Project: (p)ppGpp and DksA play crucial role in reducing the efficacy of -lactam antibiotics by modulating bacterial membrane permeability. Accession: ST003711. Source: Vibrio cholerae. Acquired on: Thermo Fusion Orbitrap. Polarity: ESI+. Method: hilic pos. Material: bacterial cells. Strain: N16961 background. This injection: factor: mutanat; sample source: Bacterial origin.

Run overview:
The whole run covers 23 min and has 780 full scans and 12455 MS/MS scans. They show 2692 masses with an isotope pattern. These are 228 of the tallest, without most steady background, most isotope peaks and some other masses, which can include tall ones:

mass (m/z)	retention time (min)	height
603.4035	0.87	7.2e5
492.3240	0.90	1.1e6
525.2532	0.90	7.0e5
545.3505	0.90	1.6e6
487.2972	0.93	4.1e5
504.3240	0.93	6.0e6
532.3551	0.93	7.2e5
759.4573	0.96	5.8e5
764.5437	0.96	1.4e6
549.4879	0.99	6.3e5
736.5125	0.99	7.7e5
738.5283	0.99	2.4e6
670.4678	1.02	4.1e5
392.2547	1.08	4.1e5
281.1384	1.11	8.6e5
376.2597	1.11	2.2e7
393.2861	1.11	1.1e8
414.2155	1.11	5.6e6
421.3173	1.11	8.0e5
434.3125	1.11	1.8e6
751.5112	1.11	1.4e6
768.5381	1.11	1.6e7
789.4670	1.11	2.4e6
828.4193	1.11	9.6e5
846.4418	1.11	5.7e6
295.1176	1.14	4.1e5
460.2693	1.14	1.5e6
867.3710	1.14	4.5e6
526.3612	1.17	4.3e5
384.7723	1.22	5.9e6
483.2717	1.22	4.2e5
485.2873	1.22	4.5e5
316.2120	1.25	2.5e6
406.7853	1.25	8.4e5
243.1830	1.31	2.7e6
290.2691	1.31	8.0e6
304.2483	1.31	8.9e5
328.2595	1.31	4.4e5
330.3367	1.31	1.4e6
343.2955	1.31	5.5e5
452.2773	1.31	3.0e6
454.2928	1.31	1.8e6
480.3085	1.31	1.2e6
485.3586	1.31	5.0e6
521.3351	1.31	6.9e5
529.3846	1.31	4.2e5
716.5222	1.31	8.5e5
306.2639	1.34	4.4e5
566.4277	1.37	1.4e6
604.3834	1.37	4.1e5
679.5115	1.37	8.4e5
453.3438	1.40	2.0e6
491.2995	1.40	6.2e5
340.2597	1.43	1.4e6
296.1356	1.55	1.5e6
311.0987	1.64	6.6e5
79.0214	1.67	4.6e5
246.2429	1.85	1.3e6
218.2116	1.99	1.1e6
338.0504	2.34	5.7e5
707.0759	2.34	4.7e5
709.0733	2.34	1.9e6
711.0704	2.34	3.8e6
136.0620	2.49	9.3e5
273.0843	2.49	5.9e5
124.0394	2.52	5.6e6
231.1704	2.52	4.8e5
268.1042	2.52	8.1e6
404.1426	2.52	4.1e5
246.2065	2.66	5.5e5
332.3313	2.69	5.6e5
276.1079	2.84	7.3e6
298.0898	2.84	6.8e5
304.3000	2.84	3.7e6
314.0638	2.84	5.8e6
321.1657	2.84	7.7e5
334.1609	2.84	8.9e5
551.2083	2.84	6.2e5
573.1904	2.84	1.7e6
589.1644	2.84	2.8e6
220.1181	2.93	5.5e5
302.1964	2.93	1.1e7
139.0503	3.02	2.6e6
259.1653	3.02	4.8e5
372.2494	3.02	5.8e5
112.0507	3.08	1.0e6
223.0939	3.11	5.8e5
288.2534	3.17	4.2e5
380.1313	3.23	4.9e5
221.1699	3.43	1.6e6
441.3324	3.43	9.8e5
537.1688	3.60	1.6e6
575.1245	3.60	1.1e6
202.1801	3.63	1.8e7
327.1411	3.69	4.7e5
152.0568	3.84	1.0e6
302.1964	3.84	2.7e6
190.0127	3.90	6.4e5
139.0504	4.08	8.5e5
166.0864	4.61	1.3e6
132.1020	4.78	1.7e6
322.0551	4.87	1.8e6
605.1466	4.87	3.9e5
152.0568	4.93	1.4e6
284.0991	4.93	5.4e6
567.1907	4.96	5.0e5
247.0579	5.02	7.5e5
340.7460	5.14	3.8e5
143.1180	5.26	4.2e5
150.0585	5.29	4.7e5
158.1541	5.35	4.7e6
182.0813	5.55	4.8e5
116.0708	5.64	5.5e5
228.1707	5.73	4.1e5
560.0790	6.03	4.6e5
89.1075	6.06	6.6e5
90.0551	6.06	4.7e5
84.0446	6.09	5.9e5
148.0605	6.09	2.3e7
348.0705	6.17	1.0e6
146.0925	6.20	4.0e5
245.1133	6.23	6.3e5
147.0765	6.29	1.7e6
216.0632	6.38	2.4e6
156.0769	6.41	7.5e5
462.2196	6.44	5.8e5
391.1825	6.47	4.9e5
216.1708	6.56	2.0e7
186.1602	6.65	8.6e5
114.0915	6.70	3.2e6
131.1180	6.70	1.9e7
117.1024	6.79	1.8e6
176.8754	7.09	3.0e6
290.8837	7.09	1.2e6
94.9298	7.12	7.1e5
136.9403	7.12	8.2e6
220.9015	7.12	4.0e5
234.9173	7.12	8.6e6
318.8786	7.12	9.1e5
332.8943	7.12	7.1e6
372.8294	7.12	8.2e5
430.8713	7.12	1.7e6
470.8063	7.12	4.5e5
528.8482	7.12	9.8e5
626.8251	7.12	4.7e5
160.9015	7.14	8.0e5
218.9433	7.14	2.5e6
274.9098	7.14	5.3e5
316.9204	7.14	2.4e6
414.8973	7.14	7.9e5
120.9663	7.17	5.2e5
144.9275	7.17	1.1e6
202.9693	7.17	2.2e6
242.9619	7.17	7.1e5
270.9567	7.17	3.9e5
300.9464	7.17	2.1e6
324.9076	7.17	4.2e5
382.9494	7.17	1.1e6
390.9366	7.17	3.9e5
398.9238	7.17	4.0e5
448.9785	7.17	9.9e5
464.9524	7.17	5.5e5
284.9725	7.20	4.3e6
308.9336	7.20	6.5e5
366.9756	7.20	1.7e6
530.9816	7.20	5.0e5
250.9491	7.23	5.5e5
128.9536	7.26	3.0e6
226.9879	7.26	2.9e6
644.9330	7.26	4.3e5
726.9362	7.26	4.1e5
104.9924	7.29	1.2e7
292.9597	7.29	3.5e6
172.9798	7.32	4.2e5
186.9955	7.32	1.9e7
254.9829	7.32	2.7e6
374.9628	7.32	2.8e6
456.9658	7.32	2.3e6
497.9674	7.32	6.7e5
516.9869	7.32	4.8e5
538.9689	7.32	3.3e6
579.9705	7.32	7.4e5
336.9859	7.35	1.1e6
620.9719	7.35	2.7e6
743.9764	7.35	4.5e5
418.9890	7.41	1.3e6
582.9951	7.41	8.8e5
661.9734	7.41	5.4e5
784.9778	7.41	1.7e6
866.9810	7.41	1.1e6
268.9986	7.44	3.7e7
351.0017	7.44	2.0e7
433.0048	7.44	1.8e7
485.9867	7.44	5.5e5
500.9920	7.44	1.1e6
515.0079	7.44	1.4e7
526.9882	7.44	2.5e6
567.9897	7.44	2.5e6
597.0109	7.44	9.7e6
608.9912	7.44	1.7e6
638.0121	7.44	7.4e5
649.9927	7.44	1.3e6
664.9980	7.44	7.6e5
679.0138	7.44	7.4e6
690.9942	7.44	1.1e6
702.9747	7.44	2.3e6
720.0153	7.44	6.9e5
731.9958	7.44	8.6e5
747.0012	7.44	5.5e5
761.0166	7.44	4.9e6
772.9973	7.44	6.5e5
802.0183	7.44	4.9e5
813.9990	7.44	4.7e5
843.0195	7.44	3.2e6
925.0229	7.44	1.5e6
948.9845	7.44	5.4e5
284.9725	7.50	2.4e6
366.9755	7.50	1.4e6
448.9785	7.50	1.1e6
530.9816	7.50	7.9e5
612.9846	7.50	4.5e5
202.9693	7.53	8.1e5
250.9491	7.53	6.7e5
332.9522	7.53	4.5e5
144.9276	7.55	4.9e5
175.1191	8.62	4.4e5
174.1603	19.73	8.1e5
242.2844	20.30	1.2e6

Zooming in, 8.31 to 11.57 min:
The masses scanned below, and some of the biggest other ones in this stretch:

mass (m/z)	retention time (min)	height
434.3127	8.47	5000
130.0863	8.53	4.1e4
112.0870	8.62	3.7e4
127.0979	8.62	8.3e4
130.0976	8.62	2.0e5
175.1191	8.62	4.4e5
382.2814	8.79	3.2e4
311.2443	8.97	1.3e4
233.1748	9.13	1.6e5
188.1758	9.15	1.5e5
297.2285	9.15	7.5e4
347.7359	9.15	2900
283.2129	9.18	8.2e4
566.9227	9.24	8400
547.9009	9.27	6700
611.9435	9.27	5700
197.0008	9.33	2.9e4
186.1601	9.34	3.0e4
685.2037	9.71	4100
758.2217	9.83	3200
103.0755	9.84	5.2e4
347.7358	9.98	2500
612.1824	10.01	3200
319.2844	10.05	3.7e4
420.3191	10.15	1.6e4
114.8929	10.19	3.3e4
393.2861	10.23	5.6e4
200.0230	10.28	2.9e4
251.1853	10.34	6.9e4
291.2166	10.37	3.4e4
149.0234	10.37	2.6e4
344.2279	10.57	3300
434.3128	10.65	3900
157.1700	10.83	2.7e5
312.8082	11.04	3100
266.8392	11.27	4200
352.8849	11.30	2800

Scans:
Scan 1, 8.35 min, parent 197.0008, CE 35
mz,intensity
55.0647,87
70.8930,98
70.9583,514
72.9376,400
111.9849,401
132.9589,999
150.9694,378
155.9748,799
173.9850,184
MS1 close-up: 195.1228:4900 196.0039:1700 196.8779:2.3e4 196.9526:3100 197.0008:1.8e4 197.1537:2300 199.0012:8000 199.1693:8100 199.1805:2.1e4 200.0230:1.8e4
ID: Reads as inorganic or metal-containing ion. Estimated probability 0.80. The spectrum may be mixed.

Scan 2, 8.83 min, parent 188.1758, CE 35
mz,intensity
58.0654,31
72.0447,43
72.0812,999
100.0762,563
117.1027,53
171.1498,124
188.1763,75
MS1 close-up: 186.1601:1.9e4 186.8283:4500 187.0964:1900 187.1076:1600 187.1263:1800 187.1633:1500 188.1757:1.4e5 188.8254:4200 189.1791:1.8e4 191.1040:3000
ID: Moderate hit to N1-Acetylspermidine, CC(=O)NCCCNCCCCN; C9H21N3O as [M+H]+. The formula is firmer than the structure. Compound class: Carboximidic acids and derivatives.
Annotated peaks: 58.0654: C3H8N+; 72.0447: C3H6NO+; 72.0812: C4H10N+; 100.0762: C5H10NO+; 117.1027: C5H13N2O+; 171.1498: C9H19N2O+; 188.1763: precursor

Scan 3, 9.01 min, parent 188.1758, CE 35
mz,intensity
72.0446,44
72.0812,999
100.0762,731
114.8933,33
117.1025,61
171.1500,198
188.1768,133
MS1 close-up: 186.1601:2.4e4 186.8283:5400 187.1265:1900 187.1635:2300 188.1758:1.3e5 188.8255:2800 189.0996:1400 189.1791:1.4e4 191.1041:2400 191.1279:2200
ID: Level 3: C9H21N3O | [M+H]+ | N1-Acetylspermidine or isomer | C(CCNCCCCN)NC(C)=O. Class: Organic acids and derivatives > Carboximidic acids and derivatives.
Annotated peaks: 72.0446: C3H6NO+; 72.0812: C4H10N+; 100.0762: C5H10NO+; 117.1025: C5H13N2O+; 171.1500: C9H19N2O+; 188.1768: precursor

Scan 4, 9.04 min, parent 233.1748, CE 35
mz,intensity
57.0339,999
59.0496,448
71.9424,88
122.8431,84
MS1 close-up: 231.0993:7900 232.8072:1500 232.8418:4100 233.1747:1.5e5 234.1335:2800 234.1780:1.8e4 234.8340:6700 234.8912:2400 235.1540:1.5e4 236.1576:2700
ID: Ion formula C12H25O4+; adduct and structure open. Estimated probability 0.98.
Annotated peaks: 57.0339: C3H5O+; 59.0496: C3H7O+
Chance of each structure: 3-[3-(3-prop-2-enoxypropoxy)propoxy]propan-1-ol, C=CCOCCCOCCCOCCCO as [M+H]+: 5%; Tetrapropylene glycol, CC(O)COC(C)COC(C)COC(C)CO as [M+H-H2O]+: 5%; CC=COC(C)COCC(C)OCC(C)O as [M+H]+ (in silico): 3%; something else: 87%

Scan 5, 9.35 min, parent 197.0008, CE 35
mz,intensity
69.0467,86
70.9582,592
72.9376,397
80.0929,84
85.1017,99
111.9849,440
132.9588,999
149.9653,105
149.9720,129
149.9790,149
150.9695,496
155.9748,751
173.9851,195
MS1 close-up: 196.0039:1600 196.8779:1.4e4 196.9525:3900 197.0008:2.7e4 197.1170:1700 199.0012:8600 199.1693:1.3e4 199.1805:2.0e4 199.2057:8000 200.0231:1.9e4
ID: Reads as inorganic or metal-containing ion. Estimated probability 0.80.

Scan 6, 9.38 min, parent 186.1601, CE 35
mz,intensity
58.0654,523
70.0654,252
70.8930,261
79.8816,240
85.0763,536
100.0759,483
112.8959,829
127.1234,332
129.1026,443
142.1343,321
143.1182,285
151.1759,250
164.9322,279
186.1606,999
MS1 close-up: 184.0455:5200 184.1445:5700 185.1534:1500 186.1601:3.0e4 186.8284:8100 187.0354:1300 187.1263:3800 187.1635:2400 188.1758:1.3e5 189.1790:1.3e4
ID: Ion formula probably C9H20N3O+. This spectrum alone may not be enough to confirm it. Estimated probability 0.84.
Annotated peaks: 58.0654: C3H8N+; 70.0654: C4H8N+; 85.0763: C4H9N2+; 100.0759: C5H10NO+; 127.1234: C7H15N2+; 129.1026: C6H13N2O+; 142.1343: C7H16N3+; 143.1182: C7H15N2O+; 186.1606: precursor

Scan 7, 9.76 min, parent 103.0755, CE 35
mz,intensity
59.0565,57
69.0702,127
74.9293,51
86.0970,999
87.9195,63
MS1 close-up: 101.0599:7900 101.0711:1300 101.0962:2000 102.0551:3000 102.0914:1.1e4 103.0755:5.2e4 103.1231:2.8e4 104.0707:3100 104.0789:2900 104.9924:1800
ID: Not annotated.

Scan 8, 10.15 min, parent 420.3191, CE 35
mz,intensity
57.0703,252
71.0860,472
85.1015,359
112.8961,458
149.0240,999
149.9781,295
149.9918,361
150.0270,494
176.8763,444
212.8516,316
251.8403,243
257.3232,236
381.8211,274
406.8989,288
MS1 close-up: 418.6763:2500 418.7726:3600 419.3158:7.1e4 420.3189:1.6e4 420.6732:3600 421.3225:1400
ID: Ion formula C26H43O4+; adduct and structure open. What was isolated is the M+1 isotope of that ion.

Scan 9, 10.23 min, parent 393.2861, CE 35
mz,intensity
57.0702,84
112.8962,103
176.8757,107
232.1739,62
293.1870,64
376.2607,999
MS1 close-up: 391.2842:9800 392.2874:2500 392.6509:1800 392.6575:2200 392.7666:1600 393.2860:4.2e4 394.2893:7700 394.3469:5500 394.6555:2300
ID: [M+NH4]+ of C21H33N3O3; a weak lead is CC(C)(C)C(=O)Nc1cc(NC(=O)C(C)(C)C)cc(NC(=O)C(C)(C)C)c1 or something close to it. Estimated probability 0.51. Likely class: Benzene and substituted derivatives.
Annotated peaks: 57.0702: C4H9+; 293.1870: C16H25N2O3+; 376.2607: C21H34N3O3+
Chance of each structure for C21H33N3O3 [M+NH4]+: CC(C)(C)C(=O)Nc1cc(NC(=O)C(C)(C)C)cc(NC(=O)C(C)(C)C)c1: 42%; something else: 58%

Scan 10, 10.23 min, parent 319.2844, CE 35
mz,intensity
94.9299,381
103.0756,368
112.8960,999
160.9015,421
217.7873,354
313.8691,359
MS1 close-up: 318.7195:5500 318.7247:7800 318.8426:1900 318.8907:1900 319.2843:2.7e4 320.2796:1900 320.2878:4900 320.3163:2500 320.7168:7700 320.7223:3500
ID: Ion formula probably C18H39O4+. Another ion of the same compound would help confirm this. Some main peaks are unassigned, so the spectrum may be mixed.

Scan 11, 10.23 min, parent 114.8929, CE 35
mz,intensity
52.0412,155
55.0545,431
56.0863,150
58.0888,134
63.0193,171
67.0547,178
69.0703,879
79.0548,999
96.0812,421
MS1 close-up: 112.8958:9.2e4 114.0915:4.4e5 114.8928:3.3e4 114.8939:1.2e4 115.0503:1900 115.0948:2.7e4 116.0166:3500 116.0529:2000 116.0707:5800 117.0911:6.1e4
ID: Not annotated. The spectrum may be mixed.

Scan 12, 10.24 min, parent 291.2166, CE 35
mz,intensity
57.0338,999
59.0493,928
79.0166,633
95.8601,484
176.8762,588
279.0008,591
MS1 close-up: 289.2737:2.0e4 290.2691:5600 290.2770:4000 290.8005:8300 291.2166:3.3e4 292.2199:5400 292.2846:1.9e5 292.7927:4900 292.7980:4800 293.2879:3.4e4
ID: Ion formula probably C15H31O5+.

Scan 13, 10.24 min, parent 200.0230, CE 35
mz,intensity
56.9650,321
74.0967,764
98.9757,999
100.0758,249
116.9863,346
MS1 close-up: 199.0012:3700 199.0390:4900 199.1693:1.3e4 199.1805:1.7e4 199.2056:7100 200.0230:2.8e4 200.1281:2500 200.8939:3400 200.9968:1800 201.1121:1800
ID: Reads as inorganic or metal-containing ion. Estimated probability 0.80.

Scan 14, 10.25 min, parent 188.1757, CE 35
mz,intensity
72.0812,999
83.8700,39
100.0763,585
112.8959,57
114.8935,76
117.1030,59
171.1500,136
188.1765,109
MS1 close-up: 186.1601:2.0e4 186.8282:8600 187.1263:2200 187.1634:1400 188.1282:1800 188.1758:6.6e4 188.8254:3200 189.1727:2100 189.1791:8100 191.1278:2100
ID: [M+H]+ of C9H21N3O, probably N1-Acetylspermidine, CC(=O)NCCCNCCCCN. Estimated probability 0.85. Likely class: Carboximidic acids and derivatives.
Annotated peaks: 72.0812: C4H10N+ (*CCCCN); 100.0763: C5H10NO+ (*CCCNC(C)=O); 117.1030: C5H13N2O+ (*NCCCNC(C)=O); 171.1500: C9H19N2O+; 188.1765: precursor
Chance of each structure for C9H21N3O [M+H]+: N1-Acetylspermidine, CC(=O)NCCCNCCCCN: 85%; something else: 15%

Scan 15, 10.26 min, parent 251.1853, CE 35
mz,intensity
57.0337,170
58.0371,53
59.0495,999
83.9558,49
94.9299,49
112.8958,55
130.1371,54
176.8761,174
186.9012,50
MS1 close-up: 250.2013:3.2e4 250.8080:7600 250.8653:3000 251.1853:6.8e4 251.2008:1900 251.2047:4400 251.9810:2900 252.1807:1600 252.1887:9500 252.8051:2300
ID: [M+H]+ of C12H26O5; best candidate, uncertain: Tetrapropylene glycol, CC(O)COC(C)COC(C)COC(C)CO. This scan alone may not settle the call. Estimated probability 0.59.
Annotated peaks: 57.0337: C3H5O+; 59.0495: C3H7O+
Chance of each structure for C12H26O5 [M+H]+: Tetrapropylene glycol, CC(O)COC(C)COC(C)COC(C)CO: 59%; CC(O)COC(C)COCC(C)OCC(C)O: 5%; something else: 36%

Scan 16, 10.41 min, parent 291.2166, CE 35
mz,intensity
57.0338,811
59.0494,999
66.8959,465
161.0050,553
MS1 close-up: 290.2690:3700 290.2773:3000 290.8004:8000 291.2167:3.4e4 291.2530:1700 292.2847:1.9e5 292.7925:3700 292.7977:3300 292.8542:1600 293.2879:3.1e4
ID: Ion formula C15H31O5+; adduct and structure open. Estimated probability 0.93.
Annotated peaks: 57.0338: C3H5O+; 59.0494: C3H7O+
Chance of each structure: 2-[2-[2-(2-prop-2-enoxypropoxy)propoxy]propoxy]propan-1-ol, C=CCOC(C)COC(C)COC(C)COC(C)CO as [M+H]+: 7%; PPG (5), CC(O)COC(C)COC(C)COC(C)COC(C)CO as [M+H-H2O]+: 3%; something else: 90%

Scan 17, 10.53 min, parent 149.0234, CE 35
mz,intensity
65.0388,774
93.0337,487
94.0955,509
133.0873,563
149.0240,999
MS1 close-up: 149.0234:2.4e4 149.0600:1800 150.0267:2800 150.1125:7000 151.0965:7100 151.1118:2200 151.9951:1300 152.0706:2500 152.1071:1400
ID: Ion formula C8H5O3+; adduct and structure open. Estimated probability 1.00.
Annotated peaks: 65.0388: C5H5+; 93.0337: C6H5O+; 149.0240: precursor

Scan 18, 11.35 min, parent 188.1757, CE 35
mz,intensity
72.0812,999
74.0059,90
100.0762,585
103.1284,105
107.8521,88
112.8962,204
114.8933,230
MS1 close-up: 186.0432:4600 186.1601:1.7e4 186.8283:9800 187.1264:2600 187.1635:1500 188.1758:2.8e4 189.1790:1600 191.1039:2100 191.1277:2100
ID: [M+H]+ of C9H21N3O; a weak lead is N8-Acetylspermidine, CC(=O)NCCCCNCCCN or something close to it. Estimated probability 0.69. Likely class: Carboximidic acids and derivatives. This scan alone may not settle the call.
Annotated peaks: 72.0812: C4H10N+; 100.0762: C5H10NO+

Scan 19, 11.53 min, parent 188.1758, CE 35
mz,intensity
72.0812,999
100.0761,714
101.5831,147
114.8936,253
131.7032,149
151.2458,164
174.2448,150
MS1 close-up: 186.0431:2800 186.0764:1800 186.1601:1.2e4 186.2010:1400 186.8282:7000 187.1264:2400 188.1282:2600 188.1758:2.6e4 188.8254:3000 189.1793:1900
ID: Ion C9H22N3O+, likely [M+H]+ of C9H21N3O; structure open. Estimated probability 0.95.
Annotated peaks: 72.0812: C4H10N+; 100.0761: C5H10NO+
Chance of each structure for C9H21N3O [M+H]+: N1-Acetylspermidine, CC(=O)NCCCNCCCCN: 24%; 5-amino-N-(4-aminobutyl)pentanamide, NCCCCNC(=O)CCCCN: 7%; something else: 69%

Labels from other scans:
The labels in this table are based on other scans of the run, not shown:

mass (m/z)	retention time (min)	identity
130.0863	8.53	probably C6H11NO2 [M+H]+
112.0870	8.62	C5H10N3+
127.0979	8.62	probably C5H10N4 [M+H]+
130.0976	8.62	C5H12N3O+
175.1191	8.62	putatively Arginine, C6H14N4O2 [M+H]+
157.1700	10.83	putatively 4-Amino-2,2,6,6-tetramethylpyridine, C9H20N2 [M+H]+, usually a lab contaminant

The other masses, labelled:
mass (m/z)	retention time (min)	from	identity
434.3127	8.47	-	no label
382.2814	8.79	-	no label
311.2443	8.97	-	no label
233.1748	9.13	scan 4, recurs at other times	C12H25O4+ (perhaps background, or a peak's tail)
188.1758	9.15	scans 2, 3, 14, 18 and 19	likely N1-Acetylspermidine, C9H21N3O [M+H]+
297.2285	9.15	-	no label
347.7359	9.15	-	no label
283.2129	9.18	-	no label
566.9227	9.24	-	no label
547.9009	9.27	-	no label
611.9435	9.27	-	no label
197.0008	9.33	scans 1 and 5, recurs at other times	probably an inorganic or metal-containing ion (perhaps background, or a peak's tail)
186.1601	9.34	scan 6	tentatively C9H20N3O+
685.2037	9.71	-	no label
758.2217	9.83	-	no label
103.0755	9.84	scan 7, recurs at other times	no label (perhaps background, or a peak's tail)
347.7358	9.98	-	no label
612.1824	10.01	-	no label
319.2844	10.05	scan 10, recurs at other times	tentatively C18H39O4+ (the spectrum may be mixed) (perhaps background, or a peak's tail)
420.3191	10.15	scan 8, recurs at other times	perhaps an isotope peak of C26H43O4+ (perhaps background, or a peak's tail)
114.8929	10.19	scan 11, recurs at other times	no label (perhaps background, or a peak's tail)
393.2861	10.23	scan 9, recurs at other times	tentatively CC(C)(C)C(=O)Nc1cc(NC(=O)C(C)(C)C)cc(NC(=O)C(C)(C)C)c1 or an isomer, C21H33N3O3 [M+NH4]+, usually a lab contaminant (perhaps background, or a peak's tail)
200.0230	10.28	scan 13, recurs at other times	probably an inorganic or metal-containing ion (perhaps background, or a peak's tail)
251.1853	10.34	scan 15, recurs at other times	tentatively Tetrapropylene glycol, C12H26O5 [M+H]+, usually a lab contaminant (perhaps background, or a peak's tail)
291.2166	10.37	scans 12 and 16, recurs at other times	tentatively C15H31O5+ (perhaps background, or a peak's tail)
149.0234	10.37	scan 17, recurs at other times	C8H5O3+ (perhaps background, or a peak's tail)
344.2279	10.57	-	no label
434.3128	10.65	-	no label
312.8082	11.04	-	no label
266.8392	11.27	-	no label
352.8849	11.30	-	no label